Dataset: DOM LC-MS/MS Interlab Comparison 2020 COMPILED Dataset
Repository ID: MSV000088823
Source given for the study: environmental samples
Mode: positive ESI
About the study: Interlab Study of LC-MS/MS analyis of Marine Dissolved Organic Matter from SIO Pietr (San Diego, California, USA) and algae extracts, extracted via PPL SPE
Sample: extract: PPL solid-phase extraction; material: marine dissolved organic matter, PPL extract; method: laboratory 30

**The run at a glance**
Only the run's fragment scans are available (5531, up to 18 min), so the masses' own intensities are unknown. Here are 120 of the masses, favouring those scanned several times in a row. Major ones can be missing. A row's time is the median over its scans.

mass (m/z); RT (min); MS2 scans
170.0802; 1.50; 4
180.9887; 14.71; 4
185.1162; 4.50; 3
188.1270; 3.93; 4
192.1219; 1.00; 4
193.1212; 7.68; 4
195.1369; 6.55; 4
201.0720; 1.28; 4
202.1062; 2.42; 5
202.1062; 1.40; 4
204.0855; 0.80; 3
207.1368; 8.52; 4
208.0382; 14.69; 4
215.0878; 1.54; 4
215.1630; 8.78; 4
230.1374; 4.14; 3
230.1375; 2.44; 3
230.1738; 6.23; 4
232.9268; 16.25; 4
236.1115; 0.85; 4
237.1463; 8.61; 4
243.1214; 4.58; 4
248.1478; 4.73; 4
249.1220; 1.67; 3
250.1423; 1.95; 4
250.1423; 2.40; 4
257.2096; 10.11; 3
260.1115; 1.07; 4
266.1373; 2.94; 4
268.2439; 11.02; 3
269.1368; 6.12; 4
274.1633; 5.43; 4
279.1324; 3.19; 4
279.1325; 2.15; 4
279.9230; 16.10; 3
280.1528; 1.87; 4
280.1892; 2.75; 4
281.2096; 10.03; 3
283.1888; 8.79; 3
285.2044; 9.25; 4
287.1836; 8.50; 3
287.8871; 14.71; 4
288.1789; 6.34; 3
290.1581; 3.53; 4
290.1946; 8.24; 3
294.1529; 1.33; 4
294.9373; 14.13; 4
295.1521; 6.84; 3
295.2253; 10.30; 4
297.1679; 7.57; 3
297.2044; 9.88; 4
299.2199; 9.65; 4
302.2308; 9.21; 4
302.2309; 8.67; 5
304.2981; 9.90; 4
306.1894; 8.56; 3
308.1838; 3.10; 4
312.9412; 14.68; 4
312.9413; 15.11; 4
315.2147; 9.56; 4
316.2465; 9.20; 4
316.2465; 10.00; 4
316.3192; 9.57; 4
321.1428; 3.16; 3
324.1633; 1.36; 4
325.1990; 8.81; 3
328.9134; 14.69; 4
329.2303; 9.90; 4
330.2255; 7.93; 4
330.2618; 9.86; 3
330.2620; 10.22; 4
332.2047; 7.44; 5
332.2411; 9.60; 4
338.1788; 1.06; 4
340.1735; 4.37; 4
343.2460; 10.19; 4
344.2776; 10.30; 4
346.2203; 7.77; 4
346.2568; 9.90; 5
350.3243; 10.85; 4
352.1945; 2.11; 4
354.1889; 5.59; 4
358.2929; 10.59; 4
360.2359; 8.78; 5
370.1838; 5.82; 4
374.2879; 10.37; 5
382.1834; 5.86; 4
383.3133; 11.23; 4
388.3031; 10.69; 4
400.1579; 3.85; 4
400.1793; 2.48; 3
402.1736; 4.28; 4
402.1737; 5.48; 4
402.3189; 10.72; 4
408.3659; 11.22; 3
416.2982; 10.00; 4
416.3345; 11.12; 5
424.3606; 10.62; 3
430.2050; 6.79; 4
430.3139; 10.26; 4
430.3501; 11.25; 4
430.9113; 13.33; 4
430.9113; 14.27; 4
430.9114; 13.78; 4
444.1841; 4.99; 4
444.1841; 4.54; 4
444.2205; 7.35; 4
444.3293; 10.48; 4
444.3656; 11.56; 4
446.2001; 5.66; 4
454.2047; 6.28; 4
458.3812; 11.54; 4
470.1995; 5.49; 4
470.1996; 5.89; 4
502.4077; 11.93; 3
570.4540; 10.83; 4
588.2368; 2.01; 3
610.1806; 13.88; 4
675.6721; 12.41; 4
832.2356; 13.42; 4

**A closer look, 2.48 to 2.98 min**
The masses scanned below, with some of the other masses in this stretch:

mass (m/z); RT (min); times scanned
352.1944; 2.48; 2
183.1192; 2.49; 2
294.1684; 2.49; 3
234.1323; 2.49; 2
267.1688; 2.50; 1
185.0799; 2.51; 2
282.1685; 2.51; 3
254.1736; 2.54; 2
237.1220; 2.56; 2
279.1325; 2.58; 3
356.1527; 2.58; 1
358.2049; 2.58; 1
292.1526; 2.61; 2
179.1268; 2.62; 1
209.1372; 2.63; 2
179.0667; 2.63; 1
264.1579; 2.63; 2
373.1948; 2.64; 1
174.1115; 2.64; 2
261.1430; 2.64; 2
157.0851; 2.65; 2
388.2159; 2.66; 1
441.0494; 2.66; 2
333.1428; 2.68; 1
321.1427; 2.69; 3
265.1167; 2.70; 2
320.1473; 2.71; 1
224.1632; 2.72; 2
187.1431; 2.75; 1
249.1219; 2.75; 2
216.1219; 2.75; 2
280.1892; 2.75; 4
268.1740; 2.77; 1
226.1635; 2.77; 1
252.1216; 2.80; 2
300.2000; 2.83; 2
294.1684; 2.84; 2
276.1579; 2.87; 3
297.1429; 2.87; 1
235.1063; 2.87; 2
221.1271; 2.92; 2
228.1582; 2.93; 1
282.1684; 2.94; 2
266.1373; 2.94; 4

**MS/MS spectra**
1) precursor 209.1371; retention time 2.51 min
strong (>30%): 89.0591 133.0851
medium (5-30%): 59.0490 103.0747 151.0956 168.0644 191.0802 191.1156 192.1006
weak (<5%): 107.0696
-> Likely formula C9H20O5 ([M+H]+, ion C9H21O5+). (p = 0.96). Likely class: Organooxygen compounds.
Assigned peaks: 59.0490 = C3H7O+ loss of C6H14O4 | 89.0591 = C4H9O2+ loss of C5H12O3 | 103.0747 = C5H11O2+ loss of C4H10O3 | 107.0696 = C4H11O3+ loss of C5H10O2 | 133.0851 = C6H13O3+ loss of C3H8O2 | 151.0956 = C6H15O4+ loss of C3H6O
Candidates for C9H20O5 [M+H]+, with the chance of each: 16% 2-[2-[2-(2-hydroxyethoxy)ethoxy]ethoxy]propan-1-ol, CC(CO)OCCOCCOCCO (in silico) | 6% COCCOCCOCCOCCO | 78% not listed

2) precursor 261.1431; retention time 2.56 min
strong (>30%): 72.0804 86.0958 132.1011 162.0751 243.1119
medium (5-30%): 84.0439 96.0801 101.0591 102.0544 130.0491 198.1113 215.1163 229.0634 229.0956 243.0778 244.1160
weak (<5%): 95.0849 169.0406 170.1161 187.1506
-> [M+H]+ of C11H20N2O5; a weak lead is gamma-Glutamylleucine, CC(C)CC(NC(=O)CCC(N)C(=O)O)C(=O)O or something close to it. (p = 0.51). Likely class: Carboxylic acids and derivatives.
Assigned peaks: 72.0804 = C4H10N+ loss of C7H11NO5 | 84.0439 = C4H6NO+ loss of C7H15NO4 | 86.0958 = C5H12N+ loss of C6H9NO5 | 95.0849 = C7H11+ loss of C4H10N2O5 | 96.0801 = C6H10N+ loss of C5H11NO5 | 101.0591 = C5H9O2+ loss of C6H12N2O3 | 102.0544 = C4H8NO2+ loss of C7H13NO3 | 130.0491 = C5H8NO3+ loss of C6H13NO2 | 132.1011 = C6H14NO2+ loss of C5H7NO3 | 162.0751 = C6H12NO4+ loss of C5H9NO | 170.1161 = C9H16NO2+ loss of C2H5NO3 | 198.1113 = C10H16NO3+ loss of CH5NO2

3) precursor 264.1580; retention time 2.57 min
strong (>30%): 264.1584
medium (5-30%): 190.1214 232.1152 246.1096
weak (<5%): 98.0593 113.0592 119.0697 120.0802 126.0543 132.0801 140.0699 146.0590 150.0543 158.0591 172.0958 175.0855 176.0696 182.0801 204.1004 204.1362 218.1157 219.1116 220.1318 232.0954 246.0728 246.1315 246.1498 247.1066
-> Likely formula C15H21NO3 ([M+H]+, ion C15H22NO3+). (p = 0.77).
Assigned peaks: 98.0593 = C5H8NO+ loss of C10H14O2 | 113.0592 = C6H9O2+ loss of C9H13NO | 119.0697 = C5H11O3+ loss of C10H11N | 120.0802 = C8H10N+ loss of C7H12O3 | 126.0543 = C6H8NO2+ loss of C9H14O | 132.0801 = C9H10N+ loss of C6H12O3 | 140.0699 = C7H10NO2+ loss of C8H12O | 146.0590 = C9H8NO+ loss of C6H14O2 | 150.0543 = C8H8NO2+ loss of C7H14O | 172.0958 = C8H14NO3+ loss of C7H8 | 176.0696 = C10H10NO2+ loss of C5H12O | 182.0801 = C9H12NO3+ loss of C6H10 | 190.1214 = C12H16NO+ loss of C3H6O2 | 204.1004 = C12H14NO2+ loss of C3H8O | 204.1362 = C13H18NO+ loss of C2H4O2 | 218.1157 = C13H16NO2+ loss of C2H6O | 220.1318 = C13H18NO2+ loss of C2H4O | 264.1584 = C15H22NO3+ (precursor)

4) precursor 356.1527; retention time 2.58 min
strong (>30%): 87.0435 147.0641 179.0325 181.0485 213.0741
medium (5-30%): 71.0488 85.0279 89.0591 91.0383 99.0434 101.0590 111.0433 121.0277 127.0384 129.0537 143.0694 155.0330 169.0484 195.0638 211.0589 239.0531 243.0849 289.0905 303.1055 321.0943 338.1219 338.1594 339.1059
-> Likely formula C13H22O10 ([M+NH4]+, ion C13H26NO10+). (p = 0.85).
Assigned peaks: 71.0488 = C4H7O+ | 85.0279 = C4H5O2+ | 87.0435 = C4H7O2+ | 89.0591 = C4H9O2+ | 91.0383 = C3H7O3+ | 99.0434 = C5H7O2+ | 101.0590 = C5H9O2+ | 111.0433 = C6H7O2+ | 121.0277 = C7H5O2+ | 127.0384 = C6H7O3+ | 129.0537 = C6H9O3+ | 143.0694 = C7H11O3+ | 147.0641 = C6H11O4+ | 155.0330 = C7H7O4+ | 169.0484 = C8H9O4+ | 179.0325 = C9H7O4+ | 181.0485 = C9H9O4+ | 195.0638 = C10H11O4+ | 211.0589 = C10H11O5+ | 213.0741 = C10H13O5+ | 239.0531 = C11H11O6+ | 243.0849 = C11H15O6+ | 289.0905 = C12H17O8+ | 303.1055 = C13H19O8+ loss of 2 H2O + NH3

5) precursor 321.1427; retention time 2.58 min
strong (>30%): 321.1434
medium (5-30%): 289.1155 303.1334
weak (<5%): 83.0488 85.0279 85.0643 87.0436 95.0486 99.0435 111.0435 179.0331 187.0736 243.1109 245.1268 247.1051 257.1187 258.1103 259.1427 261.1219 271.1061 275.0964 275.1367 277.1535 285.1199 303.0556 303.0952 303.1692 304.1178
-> Composition C16H21N2O5+; not identified further.

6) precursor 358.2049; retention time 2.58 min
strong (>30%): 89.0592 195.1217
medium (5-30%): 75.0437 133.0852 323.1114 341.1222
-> Likely formula C14H28O9 ([M+NH4]+, ion C14H32NO9+). (p = 0.96).
Assigned peaks: 75.0437 = C3H7O2+ | 89.0592 = C4H9O2+ | 133.0852 = C6H13O3+ | 195.1217 = C8H19O5+ loss of C6H13NO4

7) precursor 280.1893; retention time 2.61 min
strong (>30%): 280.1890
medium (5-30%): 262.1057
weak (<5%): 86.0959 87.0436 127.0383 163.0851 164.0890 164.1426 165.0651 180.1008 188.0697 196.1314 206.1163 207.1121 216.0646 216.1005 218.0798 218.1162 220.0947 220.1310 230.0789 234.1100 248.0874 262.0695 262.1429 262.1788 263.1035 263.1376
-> Tentative composition C16H26NO3+. This scan alone may not settle the call.

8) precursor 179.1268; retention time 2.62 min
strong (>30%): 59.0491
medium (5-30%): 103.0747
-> Likely formula C8H18O4 ([M+H]+, ion C8H19O4+). (p = 0.98). Likely class: Organooxygen compounds.
Assigned peaks: 59.0491 = C3H7O+ loss of C5H12O3 | 103.0747 = C5H11O2+ loss of C3H8O2

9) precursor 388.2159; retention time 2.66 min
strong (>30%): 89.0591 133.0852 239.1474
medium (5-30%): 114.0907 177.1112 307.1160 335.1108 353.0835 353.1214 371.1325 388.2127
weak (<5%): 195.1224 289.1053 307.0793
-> Likely formula C15H30O10 ([M+NH4]+, ion C15H34NO10+). (p = 0.95).
Assigned peaks: 89.0591 = C4H9O2+ | 133.0852 = C6H13O3+ | 177.1112 = C8H17O4+ | 195.1224 = C8H19O5+ loss of C7H15NO5 | 239.1474 = C10H23O6+ loss of C5H11NO4 | 388.2127 = C15H34NO10+ (precursor)

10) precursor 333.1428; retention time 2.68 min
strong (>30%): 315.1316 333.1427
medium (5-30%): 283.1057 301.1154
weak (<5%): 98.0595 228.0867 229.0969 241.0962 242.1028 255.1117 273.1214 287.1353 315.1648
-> Likely formula C17H20N2O5 ([M+H]+, ion C17H21N2O5+). (p = 0.88).
Assigned peaks: 98.0595 = C5H8NO+ | 241.0962 = C14H13N2O2+ loss of C3H8O3 | 255.1117 = C15H15N2O2+ loss of C2H6O3 | 273.1214 = C15H17N2O3+ loss of C2H4O2 | 283.1057 = C16H15N2O3+ | 315.1316 = C17H19N2O4+ loss of H2O | 333.1427 = C17H21N2O5+ (precursor)

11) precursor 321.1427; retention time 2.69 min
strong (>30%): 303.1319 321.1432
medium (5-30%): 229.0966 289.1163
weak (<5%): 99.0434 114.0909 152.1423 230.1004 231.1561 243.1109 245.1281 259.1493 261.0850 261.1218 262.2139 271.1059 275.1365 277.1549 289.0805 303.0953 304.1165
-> Composition C16H21N2O5+; not identified further. (p = 1.00).
Assigned peaks: 99.0434 = C5H7O2+ | 114.0909 = C6H12NO+ | 152.1423 = C10H18N+ loss of C6H3NO5 | 229.0966 = C13H13N2O2+ loss of C3H8O3 | 243.1109 = C14H15N2O2+ loss of C2H6O3 | 261.0850 = C13H13N2O4+ loss of C3H8O | 261.1218 = C14H17N2O3+ loss of C2H4O2 | 271.1059 = C15H15N2O3+ | 275.1365 = C15H19N2O3+ loss of CH2O2 | 289.1163 = C15H17N2O4+ loss of CH4O | 303.1319 = C16H19N2O4+ loss of H2O | 304.1165 = C16H18NO5+ loss of NH3 | 321.1432 = C16H21N2O5+ (precursor)

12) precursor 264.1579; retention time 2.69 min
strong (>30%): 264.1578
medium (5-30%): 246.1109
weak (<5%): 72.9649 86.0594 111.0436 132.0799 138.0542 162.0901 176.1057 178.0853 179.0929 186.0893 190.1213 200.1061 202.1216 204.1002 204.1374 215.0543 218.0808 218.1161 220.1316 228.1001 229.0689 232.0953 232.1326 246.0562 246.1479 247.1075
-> Tentative composition C15H22NO3+. (p = 0.85).
Assigned peaks: 86.0594 = C4H8NO+ loss of C11H14O2 | 111.0436 = C6H7O2+ loss of C9H15NO | 132.0799 = C9H10N+ loss of C6H12O3 | 138.0542 = C7H8NO2+ loss of C8H14O | 162.0901 = C10H12NO+ loss of C5H10O2 | 176.1057 = C11H14NO+ loss of C4H8O2 | 178.0853 = C10H12NO2+ loss of C5H10O | 186.0893 = C12H12NO+ | 190.1213 = C12H16NO+ loss of C3H6O2 | 200.1061 = C13H14NO+ | 202.1216 = C13H16NO+ loss of C2H6O2 | 204.1002 = C12H14NO2+ loss of C3H8O | 204.1374 = C13H18NO+ loss of C2H4O2 | 218.1161 = C13H16NO2+ loss of C2H6O | 220.1316 = C13H18NO2+ loss of C2H4O | 232.1326 = C14H18NO2+ loss of CH4O | 246.1479 = C15H20NO2+ loss of H2O | 264.1578 = C15H22NO3+ (precursor)

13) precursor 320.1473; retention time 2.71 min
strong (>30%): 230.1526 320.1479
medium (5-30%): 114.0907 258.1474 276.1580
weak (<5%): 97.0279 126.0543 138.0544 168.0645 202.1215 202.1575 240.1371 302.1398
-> Likely formula C17H21NO5 ([M+H]+, ion C17H22NO5+). (p = 0.83).
Assigned peaks: 97.0279 = C5H5O2+ | 114.0907 = C6H12NO+ | 126.0543 = C6H8NO2+ loss of C11H14O3 | 138.0544 = C7H8NO2+ loss of C10H14O3 | 168.0645 = C8H10NO3+ loss of C9H12O2 | 202.1215 = C13H16NO+ loss of C4H6O4 | 202.1575 = C14H20N+ loss of C3H2O5 | 230.1526 = C15H20NO+ loss of C2H2O4 | 240.1371 = C16H18NO+ loss of CH4O4 | 258.1474 = C16H20NO2+ loss of CH2O3 | 276.1580 = C16H22NO3+ loss of CO2 | 320.1479 = C17H22NO5+ (precursor)

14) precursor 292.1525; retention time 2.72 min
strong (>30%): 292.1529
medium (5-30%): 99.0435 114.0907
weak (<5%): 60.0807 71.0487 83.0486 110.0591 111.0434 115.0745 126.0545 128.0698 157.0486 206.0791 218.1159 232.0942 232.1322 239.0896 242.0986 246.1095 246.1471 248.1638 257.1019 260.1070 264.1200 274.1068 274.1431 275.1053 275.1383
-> Composition C16H22NO4+; not identified further. (p = 0.99).
Assigned peaks: 60.0807 = C3H10N+ | 71.0487 = C4H7O+ | 83.0486 = C5H7O+ | 99.0435 = C5H7O2+ loss of C11H15NO2 | 110.0591 = C6H8NO+ loss of C10H14O3 | 111.0434 = C6H7O2+ loss of C10H15NO2 | 114.0907 = C6H12NO+ loss of C10H10O3 | 115.0745 = C6H11O2+ loss of C10H11NO2 | 126.0545 = C6H8NO2+ loss of C10H14O2 | 128.0698 = C6H10NO2+ loss of C10H12O2 | 157.0486 = C7H9O4+ loss of C9H13N | 206.0791 = C11H12NO3+ loss of C5H10O | 218.1159 = C13H16NO2+ loss of C3H6O2 | 232.1322 = C14H18NO2+ loss of C2H4O2 | 246.1471 = C15H20NO2+ loss of CH2O2 | 248.1638 = C15H22NO2+ loss of CO2 | 274.1431 = C16H20NO3+ loss of H2O | 292.1529 = C16H22NO4+ (precursor)

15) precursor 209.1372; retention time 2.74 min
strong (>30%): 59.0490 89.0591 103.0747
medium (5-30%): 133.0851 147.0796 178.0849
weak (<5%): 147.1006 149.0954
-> [M+H]+ of C9H20O5, probably COCCOCCOCCOCCO. (p = 0.81). Likely class: Organooxygen compounds.
Assigned peaks: 59.0490 = C3H7O+ loss of C6H14O4 | 89.0591 = C4H9O2+ loss of C5H12O3 | 103.0747 = C5H11O2+ (*CCOCCOC) | 133.0851 = C6H13O3+ loss of C3H8O2 | 147.1006 = C7H15O3+ (*CCOCCOCCOC)
Candidates for C9H20O5 [M+H]+, with the chance of each: 81% COCCOCCOCCOCCO | 19% not listed

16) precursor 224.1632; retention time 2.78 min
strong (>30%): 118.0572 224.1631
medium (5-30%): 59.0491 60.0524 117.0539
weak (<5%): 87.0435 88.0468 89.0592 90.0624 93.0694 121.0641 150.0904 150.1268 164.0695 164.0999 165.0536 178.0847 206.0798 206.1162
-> Tentative composition C13H22NO2+. This scan alone may not settle the call.

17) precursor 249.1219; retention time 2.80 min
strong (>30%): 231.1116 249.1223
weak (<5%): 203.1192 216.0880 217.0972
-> Likely formula C13H16N2O3 ([M+H]+, ion C13H17N2O3+). (p = 0.73).
Assigned peaks: 231.1116 = C13H15N2O2+ loss of H2O | 249.1223 = C13H17N2O3+ (precursor)

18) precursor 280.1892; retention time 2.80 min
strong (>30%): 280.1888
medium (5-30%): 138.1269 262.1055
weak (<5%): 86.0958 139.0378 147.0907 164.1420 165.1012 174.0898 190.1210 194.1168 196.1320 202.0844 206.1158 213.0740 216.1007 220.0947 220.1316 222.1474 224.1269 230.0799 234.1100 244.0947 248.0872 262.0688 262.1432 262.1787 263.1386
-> Composition C16H26NO3+; not identified further. This scan alone may not settle the call.

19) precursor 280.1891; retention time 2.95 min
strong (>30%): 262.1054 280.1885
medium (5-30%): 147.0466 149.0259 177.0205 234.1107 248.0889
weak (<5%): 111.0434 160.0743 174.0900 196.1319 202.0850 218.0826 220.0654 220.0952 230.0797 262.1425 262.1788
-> Composition C16H26NO3+; not identified further. This scan alone may not settle the call.

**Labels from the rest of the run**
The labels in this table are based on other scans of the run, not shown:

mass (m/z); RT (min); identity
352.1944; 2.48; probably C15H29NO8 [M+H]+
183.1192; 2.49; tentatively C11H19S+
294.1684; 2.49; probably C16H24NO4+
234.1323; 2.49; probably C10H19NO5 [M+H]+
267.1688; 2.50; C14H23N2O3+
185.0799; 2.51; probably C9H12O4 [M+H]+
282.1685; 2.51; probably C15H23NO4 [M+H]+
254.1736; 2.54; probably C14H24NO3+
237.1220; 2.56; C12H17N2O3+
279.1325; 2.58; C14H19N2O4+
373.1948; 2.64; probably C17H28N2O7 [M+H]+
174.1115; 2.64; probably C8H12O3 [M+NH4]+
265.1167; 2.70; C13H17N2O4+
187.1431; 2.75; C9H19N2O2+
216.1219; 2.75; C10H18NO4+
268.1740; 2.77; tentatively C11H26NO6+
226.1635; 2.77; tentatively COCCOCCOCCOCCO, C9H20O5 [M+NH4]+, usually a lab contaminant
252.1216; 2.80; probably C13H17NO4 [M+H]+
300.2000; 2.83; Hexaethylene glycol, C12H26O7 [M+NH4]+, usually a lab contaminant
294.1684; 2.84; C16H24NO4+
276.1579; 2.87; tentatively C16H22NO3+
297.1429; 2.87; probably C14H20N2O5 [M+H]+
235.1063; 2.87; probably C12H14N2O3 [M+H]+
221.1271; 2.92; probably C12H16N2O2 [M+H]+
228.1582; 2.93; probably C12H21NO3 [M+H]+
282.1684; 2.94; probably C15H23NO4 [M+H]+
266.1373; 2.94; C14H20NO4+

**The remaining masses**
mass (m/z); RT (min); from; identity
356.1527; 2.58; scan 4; probably C13H22O10 [M+NH4]+
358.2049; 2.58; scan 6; probably C14H28O9 [M+NH4]+
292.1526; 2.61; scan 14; C16H22NO4+
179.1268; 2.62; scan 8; probably C8H18O4 [M+H]+
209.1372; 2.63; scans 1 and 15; likely COCCOCCOCCOCCO, C9H20O5 [M+H]+, usually a lab contaminant
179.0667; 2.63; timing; probably [M+Na]+ of the molecule that gives 174.1115 (C8H12O3)
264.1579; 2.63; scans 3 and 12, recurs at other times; probably C15H21NO3 [M+H]+ (perhaps background, or a peak's tail)
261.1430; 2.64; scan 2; tentatively gamma-Glutamylleucine or an isomer, C11H20N2O5 [M+H]+
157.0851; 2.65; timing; probably [M+H]+ of the molecule that gives 174.1115 (C8H12O3)
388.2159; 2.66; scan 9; probably C15H30O10 [M+NH4]+
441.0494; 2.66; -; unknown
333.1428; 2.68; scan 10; probably C17H20N2O5 [M+H]+
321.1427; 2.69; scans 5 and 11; probably C16H21N2O5+
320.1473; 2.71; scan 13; probably C17H21NO5 [M+H]+
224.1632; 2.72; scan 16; tentatively C13H22NO2+
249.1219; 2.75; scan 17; probably C13H16N2O3 [M+H]+
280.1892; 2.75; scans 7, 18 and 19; tentatively C16H26NO3+

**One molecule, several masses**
- At 2.64 min, 3 masses probably come from one molecule, C8H12O3: 174.1115 [M+NH4]+, 157.0851 [M+H]+ and 179.0667 [M+Na]+.